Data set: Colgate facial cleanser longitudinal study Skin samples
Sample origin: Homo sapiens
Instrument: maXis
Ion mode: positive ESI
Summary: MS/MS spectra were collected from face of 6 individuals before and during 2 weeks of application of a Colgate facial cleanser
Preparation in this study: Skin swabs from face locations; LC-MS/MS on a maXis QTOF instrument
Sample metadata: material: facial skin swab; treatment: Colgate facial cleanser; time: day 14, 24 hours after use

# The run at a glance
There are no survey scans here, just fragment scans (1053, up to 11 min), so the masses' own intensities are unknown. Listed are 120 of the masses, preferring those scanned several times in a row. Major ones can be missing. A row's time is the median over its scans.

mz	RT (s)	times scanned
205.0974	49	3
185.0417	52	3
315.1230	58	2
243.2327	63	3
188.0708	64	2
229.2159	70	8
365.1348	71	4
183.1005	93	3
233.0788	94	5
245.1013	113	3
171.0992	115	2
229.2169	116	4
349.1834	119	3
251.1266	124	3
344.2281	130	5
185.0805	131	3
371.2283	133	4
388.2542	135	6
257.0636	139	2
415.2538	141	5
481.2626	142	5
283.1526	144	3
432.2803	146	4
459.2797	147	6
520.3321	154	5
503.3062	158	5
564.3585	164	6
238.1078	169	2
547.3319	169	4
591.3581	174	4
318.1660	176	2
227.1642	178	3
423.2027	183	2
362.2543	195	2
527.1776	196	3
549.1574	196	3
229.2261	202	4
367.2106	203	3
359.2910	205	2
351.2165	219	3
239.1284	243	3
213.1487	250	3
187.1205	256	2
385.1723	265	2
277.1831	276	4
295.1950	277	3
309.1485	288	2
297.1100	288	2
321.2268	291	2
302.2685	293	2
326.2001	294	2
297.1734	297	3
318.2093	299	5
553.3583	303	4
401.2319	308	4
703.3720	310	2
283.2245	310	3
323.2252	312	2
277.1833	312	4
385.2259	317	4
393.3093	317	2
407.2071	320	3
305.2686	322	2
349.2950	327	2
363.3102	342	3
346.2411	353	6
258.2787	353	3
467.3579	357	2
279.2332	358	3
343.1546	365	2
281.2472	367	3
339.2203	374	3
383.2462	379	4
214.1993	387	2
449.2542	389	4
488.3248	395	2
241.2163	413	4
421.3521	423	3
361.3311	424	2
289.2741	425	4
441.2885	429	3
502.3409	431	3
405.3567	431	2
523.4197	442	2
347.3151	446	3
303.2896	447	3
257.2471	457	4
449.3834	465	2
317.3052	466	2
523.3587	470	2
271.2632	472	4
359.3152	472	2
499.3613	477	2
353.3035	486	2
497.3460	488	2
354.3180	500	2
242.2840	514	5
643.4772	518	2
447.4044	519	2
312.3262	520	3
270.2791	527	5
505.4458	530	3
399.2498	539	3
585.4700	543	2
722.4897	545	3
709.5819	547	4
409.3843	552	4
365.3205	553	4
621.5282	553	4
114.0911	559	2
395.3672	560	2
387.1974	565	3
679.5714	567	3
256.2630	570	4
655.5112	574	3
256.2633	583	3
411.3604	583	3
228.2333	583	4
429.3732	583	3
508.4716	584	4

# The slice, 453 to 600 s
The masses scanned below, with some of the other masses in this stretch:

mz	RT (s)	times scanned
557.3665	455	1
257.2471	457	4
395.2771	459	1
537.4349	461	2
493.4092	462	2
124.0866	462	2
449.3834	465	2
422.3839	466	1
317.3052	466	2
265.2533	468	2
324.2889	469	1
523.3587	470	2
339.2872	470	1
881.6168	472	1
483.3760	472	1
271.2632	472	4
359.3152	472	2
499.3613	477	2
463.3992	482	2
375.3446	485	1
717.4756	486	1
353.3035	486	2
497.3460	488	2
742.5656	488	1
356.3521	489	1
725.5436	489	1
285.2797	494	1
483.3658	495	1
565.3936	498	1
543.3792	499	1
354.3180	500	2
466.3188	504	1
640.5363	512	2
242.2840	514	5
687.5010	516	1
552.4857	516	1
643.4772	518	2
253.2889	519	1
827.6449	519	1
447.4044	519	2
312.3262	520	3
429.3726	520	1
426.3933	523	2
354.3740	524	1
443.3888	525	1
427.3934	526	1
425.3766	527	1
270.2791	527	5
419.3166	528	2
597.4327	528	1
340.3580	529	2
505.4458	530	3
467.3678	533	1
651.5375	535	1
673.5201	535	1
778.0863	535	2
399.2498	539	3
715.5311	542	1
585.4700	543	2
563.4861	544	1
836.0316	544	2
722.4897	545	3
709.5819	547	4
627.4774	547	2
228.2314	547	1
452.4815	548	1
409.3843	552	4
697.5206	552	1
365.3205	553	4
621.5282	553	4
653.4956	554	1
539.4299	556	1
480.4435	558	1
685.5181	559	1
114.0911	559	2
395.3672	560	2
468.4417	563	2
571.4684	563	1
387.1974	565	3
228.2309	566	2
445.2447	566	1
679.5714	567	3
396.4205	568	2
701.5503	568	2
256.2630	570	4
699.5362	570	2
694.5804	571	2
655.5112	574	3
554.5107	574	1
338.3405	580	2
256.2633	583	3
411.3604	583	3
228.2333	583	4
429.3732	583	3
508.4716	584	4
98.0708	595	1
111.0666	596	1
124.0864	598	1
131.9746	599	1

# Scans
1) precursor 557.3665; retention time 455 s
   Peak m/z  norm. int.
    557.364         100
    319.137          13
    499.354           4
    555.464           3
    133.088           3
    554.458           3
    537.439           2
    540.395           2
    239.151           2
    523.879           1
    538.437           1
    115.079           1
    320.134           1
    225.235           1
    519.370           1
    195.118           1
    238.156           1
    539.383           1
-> Ion formula C28H54NaO9+; adduct and structure open. A better scan would help confirm this.

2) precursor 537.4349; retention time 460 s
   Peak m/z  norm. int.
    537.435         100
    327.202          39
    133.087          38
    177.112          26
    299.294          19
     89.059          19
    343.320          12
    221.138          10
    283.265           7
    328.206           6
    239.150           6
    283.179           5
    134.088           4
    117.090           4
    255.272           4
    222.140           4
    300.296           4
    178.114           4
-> Likely formula C29H60O8 ([M+H]+, ion C29H61O8+). A better scan would help confirm this.
Chance of each structure for C29H60O8 [M+H]+: CCCCCCCCCCCCCCCOCCOCCOCCOCCOCCOCCOCCO (0.26); none of these (0.74)
Fragment ions: m/z 117.090 C6H13O2+; m/z 239.150 C10H23O6+; m/z 283.265 C18H35O2+; m/z 299.294 C19H39O2+; m/z 327.202 C14H31O8+; m/z 343.320 C21H43O3+; m/z 537.435 C29H61O8+ precursor

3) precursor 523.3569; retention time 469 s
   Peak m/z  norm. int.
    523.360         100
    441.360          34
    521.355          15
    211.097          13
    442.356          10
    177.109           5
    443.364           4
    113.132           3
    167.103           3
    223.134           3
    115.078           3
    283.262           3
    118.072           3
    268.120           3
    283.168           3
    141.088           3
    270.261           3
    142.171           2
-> Best ion formula, uncertain: C28H52NaO7+.
Fragment ions: m/z 113.132 C8H17+; m/z 141.088 C6H14NaO2+; m/z 167.103 C8H16NaO2+; m/z 211.097 C11H15O4+; m/z 223.134 C13H19O3+; m/z 283.262 C18H35O2+; m/z 441.360 C26H49O5+; m/z 523.360 C28H52NaO7+ precursor

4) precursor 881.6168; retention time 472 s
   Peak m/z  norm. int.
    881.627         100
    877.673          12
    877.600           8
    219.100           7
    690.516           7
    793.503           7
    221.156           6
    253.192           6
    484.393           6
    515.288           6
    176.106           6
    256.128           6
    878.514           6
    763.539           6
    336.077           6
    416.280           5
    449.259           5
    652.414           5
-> Best ion formula, uncertain: C44H90NaO15+. This ion alone may not settle the call.

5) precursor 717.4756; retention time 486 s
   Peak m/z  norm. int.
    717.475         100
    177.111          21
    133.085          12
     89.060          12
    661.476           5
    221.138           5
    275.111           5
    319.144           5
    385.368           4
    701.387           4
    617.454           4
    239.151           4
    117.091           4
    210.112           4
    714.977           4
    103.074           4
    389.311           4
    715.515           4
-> Fragments with one fitting formula: 89.060 C4H9O2+.

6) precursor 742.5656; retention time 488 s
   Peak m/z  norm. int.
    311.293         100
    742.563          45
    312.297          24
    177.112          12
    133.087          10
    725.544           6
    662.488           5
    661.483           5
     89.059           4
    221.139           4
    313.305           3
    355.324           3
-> Tentatively CCCCCCCCCCCCCCCCCC(=O)OCCOCCOCCOCCOCCOCCOCCOCCOCCOCCO or a related isomer (C38H76O12, [M+NH4]+).
Fragment ions: m/z 133.087 C6H13O3+; m/z 177.112 C8H17O4+; m/z 311.293 C20H39O2+; m/z 661.483 C36H69O10+; m/z 662.488 C35H68NO10+; m/z 725.544 C38H77O12+; m/z 742.563 C38H80NO12+ precursor

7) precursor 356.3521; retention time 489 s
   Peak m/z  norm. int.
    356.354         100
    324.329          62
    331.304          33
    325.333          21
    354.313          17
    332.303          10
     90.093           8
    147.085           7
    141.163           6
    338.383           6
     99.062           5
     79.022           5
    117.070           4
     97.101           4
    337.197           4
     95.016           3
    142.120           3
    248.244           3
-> Best ion formula, uncertain: C22H46NO2+. A better scan would help confirm this.

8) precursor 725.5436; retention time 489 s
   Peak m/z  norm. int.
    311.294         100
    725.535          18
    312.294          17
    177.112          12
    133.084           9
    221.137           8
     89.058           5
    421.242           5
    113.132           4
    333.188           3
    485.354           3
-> Comes out with scan 6, and together they fit one molecule, C38H76O12, as [M+NH4]+ there and [M+H]+ here. Tentatively CCCCCCCCCCCCCCCCCC(=O)OCCOCCOCCOCCOCCOCCOCCOCCOCCOCCO or a related isomer (C38H76O12, [M+H]+).
Fragment ions: m/z 89.058 C4H9O2+; m/z 177.112 C8H17O4+; m/z 221.137 C10H21O5+; m/z 311.294 C20H39O2+; m/z 725.535 C38H77O12+ precursor

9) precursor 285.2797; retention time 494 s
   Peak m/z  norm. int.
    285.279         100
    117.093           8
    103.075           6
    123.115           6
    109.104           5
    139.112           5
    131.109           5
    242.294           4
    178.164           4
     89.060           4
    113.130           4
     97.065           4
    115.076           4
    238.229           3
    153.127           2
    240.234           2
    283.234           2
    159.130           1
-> Ion formula C18H37O2+; adduct and structure open. A better scan would help confirm this.

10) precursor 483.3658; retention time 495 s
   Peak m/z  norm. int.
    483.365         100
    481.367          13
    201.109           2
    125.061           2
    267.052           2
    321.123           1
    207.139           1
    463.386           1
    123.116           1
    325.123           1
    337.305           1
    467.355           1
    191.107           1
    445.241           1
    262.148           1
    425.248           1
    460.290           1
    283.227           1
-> Best ion formula, uncertain: C28H51O6+. A better scan would help confirm this.

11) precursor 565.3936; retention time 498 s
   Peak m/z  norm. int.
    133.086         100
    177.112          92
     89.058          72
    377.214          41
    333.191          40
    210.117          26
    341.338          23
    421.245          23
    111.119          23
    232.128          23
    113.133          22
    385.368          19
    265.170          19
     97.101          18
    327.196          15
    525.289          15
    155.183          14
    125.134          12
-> Best ion formula, uncertain: C29H57O10+.
Fragment ions: m/z 89.058 C4H9O2+; m/z 97.101 C7H13+; m/z 113.133 C8H17+; m/z 133.086 C6H13O3+; m/z 177.112 C8H17O4+; m/z 333.191 C16H29O7+; m/z 377.214 C18H33O8+; m/z 385.368 C24H49O3+; m/z 421.245 C20H37O9+

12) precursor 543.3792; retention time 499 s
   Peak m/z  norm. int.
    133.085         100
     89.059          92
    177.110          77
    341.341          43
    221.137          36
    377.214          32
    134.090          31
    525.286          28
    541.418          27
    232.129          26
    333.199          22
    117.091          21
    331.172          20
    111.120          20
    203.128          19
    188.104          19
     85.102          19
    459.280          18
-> Fragments with one fitting formula: 89.059 C4H9O2+, 85.102 C6H13+.

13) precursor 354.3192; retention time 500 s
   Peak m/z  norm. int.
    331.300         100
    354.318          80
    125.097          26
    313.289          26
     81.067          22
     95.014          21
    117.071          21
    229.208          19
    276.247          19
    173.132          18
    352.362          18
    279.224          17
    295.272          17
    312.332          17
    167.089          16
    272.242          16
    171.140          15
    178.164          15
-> Fragments with one fitting formula: 125.097 C8H13O+, 117.071 C9H9+.

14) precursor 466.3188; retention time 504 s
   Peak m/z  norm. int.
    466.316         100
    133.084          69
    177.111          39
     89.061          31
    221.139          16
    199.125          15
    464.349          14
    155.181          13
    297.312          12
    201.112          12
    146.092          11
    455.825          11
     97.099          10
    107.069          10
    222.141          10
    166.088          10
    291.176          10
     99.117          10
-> Fragments with one fitting formula: 99.117 C7H15+, 89.061 C4H9O2+.

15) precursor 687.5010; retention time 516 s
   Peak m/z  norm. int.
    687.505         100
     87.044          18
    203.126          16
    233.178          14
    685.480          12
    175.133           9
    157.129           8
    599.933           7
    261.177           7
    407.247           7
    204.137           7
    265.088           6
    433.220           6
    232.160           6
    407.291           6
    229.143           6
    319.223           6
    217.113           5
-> Fragments with one fitting formula: 87.044 C4H7O2+.

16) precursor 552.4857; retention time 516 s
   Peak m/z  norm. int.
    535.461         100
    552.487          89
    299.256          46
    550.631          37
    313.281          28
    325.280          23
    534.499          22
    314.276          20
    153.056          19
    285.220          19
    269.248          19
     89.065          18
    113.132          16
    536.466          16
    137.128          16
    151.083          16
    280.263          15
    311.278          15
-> Ion formula C30H66NO7+; adduct and structure open. A better scan would help confirm this.

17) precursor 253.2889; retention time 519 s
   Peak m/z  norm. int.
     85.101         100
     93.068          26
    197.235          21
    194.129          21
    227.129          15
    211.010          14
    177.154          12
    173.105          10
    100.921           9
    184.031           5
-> Ion formula C18H37+; adduct and structure open.

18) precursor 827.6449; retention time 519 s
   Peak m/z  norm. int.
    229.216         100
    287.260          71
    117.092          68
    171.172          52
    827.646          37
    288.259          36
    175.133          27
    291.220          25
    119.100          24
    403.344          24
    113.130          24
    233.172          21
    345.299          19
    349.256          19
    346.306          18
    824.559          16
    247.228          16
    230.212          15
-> Fragments with one fitting formula: 117.092 C6H13O2+.

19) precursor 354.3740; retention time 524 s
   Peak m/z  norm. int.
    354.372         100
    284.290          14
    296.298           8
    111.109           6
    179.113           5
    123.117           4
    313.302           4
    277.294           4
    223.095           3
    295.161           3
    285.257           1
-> Best ion formula, uncertain: C23H48NO+. A better scan would help confirm this.

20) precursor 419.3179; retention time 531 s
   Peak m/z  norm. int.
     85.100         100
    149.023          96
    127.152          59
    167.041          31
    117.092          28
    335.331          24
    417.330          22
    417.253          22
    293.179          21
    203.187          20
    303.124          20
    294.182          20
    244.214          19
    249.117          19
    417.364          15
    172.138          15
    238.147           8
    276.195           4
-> Likely formula C26H42O4 ([M+H]+, ion C26H43O4+). Likely class: Benzene and substituted derivatives. A better scan would help confirm this.
Chance of each structure for C26H42O4 [M+H]+: Diisononyl phthalate, CC(C)CCCCCCOC(=O)c1ccccc1C(=O)OCCCCCCC(C)C (0.09); 2-(15-methylheptadecoxycarbonyl)benzoic acid, CCC(C)CCCCCCCCCCCCCCOC(=O)c1ccccc1C(=O)O (0.04); dinonan-5-yl benzene-1,2-dicarboxylate, CCCCC(CCCC)OC(=O)c1ccccc1C(=O)OC(CCCC)CCCC (0.03); none of these (0.84)
Fragment ions: m/z 85.100 C6H13+; m/z 117.092 C6H13O2+; m/z 149.023 C8H5O3+; m/z 335.331 C23H43O+

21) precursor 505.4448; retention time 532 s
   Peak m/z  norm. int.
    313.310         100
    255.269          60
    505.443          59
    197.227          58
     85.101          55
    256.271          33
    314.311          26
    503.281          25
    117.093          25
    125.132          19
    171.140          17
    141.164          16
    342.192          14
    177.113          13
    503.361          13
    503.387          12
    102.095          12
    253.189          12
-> Likely formula C29H60O6 ([M+H]+, ion C29H61O6+). Likely class: Organooxygen compounds. A better scan would help confirm this.
Chance of each structure for C29H60O6 [M+H]+: CCCCCCCCCCCCCCOCC(C)OCC(C)OCC(C)OCC(C)OCC(C)O (in silico) (0.15); none of these (0.85)
Fragment ions: m/z 85.101 C6H13+; m/z 125.132 C9H17+; m/z 141.164 C10H21+; m/z 197.227 C14H29+; m/z 255.269 C17H35O+; m/z 313.310 C20H41O2+; m/z 505.443 C29H61O6+ precursor

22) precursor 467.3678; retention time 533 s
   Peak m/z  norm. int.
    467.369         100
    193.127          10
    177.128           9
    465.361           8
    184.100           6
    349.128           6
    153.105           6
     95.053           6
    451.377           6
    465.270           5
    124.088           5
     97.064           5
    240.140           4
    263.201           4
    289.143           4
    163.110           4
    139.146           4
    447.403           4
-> Best ion formula, uncertain: C26H52NaO5+. This ion alone may not settle the call.

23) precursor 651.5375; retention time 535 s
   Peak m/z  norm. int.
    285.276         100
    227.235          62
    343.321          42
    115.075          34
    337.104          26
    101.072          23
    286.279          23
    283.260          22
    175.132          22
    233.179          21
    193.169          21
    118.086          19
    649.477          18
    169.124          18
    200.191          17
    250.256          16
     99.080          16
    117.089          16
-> Best ion formula, uncertain: C36H75O9+. A better scan would help confirm this.

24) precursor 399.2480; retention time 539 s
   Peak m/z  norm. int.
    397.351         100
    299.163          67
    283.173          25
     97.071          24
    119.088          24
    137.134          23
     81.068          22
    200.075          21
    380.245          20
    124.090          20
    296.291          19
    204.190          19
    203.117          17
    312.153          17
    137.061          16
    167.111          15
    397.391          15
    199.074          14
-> Best ion formula, uncertain: C18H40O7P+. Much of the strong signal is not assigned to this ion.

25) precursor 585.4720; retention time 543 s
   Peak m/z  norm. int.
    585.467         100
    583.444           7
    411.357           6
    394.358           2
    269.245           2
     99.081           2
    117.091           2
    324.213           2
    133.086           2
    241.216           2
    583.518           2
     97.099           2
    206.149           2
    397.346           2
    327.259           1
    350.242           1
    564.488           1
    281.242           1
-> Ion formula C32H66NaO7+; adduct and structure open. This ion alone may not settle the call.

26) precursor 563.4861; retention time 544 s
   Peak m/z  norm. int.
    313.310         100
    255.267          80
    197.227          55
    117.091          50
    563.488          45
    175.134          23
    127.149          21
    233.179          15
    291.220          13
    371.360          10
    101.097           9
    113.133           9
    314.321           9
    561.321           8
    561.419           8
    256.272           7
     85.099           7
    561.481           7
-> Likely formula C32H66O7 ([M+H]+, ion C32H67O7+). Likely class: Organooxygen compounds.
Chance of each structure for C32H66O7 [M+H]+: CCCCCCCCCCCCCCOCC(C)OCC(C)OCC(C)OCC(C)OCC(C)OCC(C)O (in silico) (0.19); none of these (0.81)
Fragment ions: m/z 101.097 C6H13O+; m/z 113.133 C8H17+; m/z 117.091 C6H13O2+; m/z 127.149 C9H19+; m/z 197.227 C14H29+; m/z 255.267 C17H35O+; m/z 313.310 C20H41O2+; m/z 563.488 C32H67O7+ precursor

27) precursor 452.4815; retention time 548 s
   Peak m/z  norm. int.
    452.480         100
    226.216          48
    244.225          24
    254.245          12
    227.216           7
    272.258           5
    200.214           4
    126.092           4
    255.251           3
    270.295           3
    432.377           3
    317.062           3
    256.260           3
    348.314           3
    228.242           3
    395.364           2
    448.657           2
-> Best ion formula, uncertain: C30H62NO+. A better scan would help confirm this.

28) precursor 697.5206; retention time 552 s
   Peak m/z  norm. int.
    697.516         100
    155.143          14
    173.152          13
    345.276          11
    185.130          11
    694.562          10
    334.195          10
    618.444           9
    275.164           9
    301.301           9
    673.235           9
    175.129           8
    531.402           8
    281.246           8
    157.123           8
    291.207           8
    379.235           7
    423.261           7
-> Best ion formula, uncertain: C35H73N2O11+. This ion alone may not settle the call.
Fragment ions: m/z 155.143 C10H19O+; m/z 157.123 C9H17O2+; m/z 185.130 C9H17N2O2+; m/z 275.164 C17H23O3+; m/z 281.246 C18H33O2+; m/z 291.207 C17H27N2O2+; m/z 379.235 C24H31N2O2+; m/z 423.261 C20H39O9+; m/z 697.516 C35H73N2O11+ precursor

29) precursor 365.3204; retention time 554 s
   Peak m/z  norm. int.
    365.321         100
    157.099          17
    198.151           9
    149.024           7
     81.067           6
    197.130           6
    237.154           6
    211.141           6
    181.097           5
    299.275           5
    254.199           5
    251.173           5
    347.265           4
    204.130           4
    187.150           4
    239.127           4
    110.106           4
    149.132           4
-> Best ion formula, uncertain: C27H41+. A better scan would help confirm this.

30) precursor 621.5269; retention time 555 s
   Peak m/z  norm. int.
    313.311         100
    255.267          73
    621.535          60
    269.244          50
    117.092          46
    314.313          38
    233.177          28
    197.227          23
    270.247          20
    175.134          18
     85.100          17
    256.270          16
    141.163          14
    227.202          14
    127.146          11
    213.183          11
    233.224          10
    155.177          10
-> Fragments with one fitting formula: 141.163 C10H21+, 85.100 C6H13+.

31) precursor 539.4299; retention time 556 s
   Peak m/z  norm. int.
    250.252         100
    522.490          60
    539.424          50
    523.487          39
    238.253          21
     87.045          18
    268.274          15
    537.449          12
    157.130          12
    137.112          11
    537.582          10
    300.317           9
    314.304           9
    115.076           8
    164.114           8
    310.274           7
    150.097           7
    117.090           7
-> Fragments with one fitting formula: 115.076 C6H11O2+, 87.045 C4H7O2+.

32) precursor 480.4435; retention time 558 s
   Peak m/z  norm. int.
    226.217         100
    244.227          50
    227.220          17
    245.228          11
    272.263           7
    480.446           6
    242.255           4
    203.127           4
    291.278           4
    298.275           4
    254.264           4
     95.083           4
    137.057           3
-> Best ion formula, uncertain: C30H58NO3+. A better scan would help confirm this.
Fragment ions: m/z 226.217 C14H28NO+; m/z 244.227 C14H30NO2+

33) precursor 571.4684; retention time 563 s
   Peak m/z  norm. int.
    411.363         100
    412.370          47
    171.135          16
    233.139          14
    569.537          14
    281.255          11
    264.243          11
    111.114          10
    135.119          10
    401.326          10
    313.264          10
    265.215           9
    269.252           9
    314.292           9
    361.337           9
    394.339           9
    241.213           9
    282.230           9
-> Best ion formula, uncertain: C37H63O4+. A better scan would help confirm this.
Fragment ions: m/z 265.215 C17H29O2+; m/z 411.363 C29H47O+

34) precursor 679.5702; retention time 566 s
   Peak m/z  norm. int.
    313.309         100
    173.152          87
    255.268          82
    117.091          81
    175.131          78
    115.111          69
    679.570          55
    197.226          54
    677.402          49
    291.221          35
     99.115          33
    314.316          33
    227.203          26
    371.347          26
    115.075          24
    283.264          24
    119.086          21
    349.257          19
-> Fragments with one fitting formula: 119.086 C9H11+.

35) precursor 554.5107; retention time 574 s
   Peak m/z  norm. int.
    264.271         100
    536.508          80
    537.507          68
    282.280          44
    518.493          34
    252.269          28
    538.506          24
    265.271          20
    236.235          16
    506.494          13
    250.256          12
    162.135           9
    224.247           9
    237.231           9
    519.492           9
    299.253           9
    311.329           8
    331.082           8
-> Ion formula C34H68NO4+; adduct and structure open. A better scan would help confirm this.

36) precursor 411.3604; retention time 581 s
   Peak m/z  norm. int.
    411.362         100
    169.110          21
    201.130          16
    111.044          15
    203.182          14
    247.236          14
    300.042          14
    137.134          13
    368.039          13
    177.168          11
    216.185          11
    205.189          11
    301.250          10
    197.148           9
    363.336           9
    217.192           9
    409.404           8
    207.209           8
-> Best ion formula, uncertain: C29H47O+. A better scan would help confirm this. Much of the strong signal is not assigned to this ion.

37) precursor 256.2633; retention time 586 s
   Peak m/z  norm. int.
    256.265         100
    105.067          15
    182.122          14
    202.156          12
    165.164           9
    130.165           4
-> Best ion formula, uncertain: C16H34NO+.

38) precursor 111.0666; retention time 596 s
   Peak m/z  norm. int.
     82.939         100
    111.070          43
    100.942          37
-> Ion formula C4H7N4+; adduct and structure open. A better scan would help confirm this.

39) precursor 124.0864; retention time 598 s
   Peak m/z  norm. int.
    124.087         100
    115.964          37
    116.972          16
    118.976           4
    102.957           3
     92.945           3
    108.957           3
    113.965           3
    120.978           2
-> Best ion formula, uncertain: C6H10N3+.

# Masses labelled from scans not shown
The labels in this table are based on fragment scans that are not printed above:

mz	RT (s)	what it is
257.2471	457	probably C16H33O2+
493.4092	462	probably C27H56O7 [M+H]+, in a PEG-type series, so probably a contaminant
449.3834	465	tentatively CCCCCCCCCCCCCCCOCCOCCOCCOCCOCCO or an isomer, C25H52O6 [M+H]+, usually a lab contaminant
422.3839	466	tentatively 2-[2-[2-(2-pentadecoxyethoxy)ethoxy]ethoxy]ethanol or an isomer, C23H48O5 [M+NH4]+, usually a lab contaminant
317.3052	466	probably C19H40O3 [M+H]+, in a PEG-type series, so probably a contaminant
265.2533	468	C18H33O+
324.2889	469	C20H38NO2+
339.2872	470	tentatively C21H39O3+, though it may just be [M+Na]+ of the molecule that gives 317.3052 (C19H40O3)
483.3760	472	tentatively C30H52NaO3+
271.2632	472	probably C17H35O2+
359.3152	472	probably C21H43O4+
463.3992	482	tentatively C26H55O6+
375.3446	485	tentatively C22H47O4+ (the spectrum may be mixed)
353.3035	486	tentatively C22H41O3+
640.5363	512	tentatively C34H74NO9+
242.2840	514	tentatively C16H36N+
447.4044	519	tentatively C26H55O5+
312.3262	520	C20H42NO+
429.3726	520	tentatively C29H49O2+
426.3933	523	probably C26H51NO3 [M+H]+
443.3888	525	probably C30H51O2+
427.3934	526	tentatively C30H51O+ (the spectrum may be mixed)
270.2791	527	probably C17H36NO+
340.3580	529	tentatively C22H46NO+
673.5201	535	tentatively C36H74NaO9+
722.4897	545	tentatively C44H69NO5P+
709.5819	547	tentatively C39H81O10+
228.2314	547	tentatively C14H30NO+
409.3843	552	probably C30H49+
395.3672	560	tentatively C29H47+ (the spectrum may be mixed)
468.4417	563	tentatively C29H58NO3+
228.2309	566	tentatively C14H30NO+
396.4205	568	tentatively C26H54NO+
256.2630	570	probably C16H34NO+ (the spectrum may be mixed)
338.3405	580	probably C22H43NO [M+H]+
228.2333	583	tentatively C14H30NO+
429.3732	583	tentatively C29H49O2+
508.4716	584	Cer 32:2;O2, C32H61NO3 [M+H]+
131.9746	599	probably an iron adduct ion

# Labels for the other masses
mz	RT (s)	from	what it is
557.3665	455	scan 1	probably C28H54NaO9+
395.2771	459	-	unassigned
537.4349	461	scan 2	probably C29H60O8 [M+H]+, in a PEG-type series, so probably a contaminant
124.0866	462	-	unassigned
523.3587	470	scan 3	tentatively C28H52NaO7+
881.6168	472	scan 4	tentatively C44H90NaO15+
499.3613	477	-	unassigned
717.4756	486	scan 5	unassigned
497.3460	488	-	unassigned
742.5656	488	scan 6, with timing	probably [M+NH4]+ of the molecule that gives 725.5436 (C38H76O12), usually a lab contaminant
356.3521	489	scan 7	tentatively C22H46NO2+
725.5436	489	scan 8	tentatively CCCCCCCCCCCCCCCCCC(=O)OCCOCCOCCOCCOCCOCCOCCOCCOCCOCCO or an isomer, C38H76O12 [M+H]+, usually a lab contaminant
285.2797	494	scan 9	probably C18H37O2+
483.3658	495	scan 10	tentatively C28H51O6+
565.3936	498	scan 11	tentatively C29H57O10+
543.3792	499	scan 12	unassigned
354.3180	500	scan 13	unassigned
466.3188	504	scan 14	unassigned
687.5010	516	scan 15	unassigned
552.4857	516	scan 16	probably C30H66NO7+
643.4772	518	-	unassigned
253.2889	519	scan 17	probably C18H37+
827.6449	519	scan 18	unassigned
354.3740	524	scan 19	tentatively C23H48NO+
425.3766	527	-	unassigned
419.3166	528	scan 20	probably C26H42O4 [M+H]+
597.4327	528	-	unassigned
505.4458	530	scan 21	probably C29H60O6 [M+H]+
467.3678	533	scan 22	tentatively C26H52NaO5+
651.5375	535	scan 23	tentatively C36H75O9+
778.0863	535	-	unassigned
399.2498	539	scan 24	tentatively C18H40O7P+ (the spectrum may be mixed)
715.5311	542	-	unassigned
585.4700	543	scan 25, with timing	probably [M+Na]+ of the molecule that gives 563.4861 (C32H66O7)
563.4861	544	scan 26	probably C32H66O7 [M+H]+
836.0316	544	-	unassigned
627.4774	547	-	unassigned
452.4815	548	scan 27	tentatively C30H62NO+
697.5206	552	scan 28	tentatively C35H73N2O11+
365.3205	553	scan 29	tentatively C27H41+
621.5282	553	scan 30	unassigned
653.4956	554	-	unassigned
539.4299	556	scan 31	unassigned
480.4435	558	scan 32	tentatively C30H58NO3+
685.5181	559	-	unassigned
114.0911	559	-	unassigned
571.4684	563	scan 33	tentatively C37H63O4+
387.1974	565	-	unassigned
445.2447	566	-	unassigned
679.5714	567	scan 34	unassigned
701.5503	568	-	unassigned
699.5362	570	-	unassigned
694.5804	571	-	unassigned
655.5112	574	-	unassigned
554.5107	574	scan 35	probably C34H68NO4+
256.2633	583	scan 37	tentatively C16H34NO+
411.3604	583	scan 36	tentatively C29H47O+ (the spectrum may be mixed)
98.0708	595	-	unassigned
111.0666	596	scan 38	probably C4H7N4+
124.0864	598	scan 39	tentatively C6H10N3+

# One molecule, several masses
- At 489 s, 2 masses probably come from one molecule, tentatively CCCCCCCCCCCCCCCCCC(=O)OCCOCCOCCOCCOCCOCCOCCOCCOCCOCCO or an isomer (C38H76O12), usually a lab contaminant: 725.5436 [M+H]+ and 742.5656 [M+NH4]+.
- At 544 s, 2 masses probably come from one molecule, C32H66O7: 563.4861 [M+H]+ and 585.4700 [M+Na]+.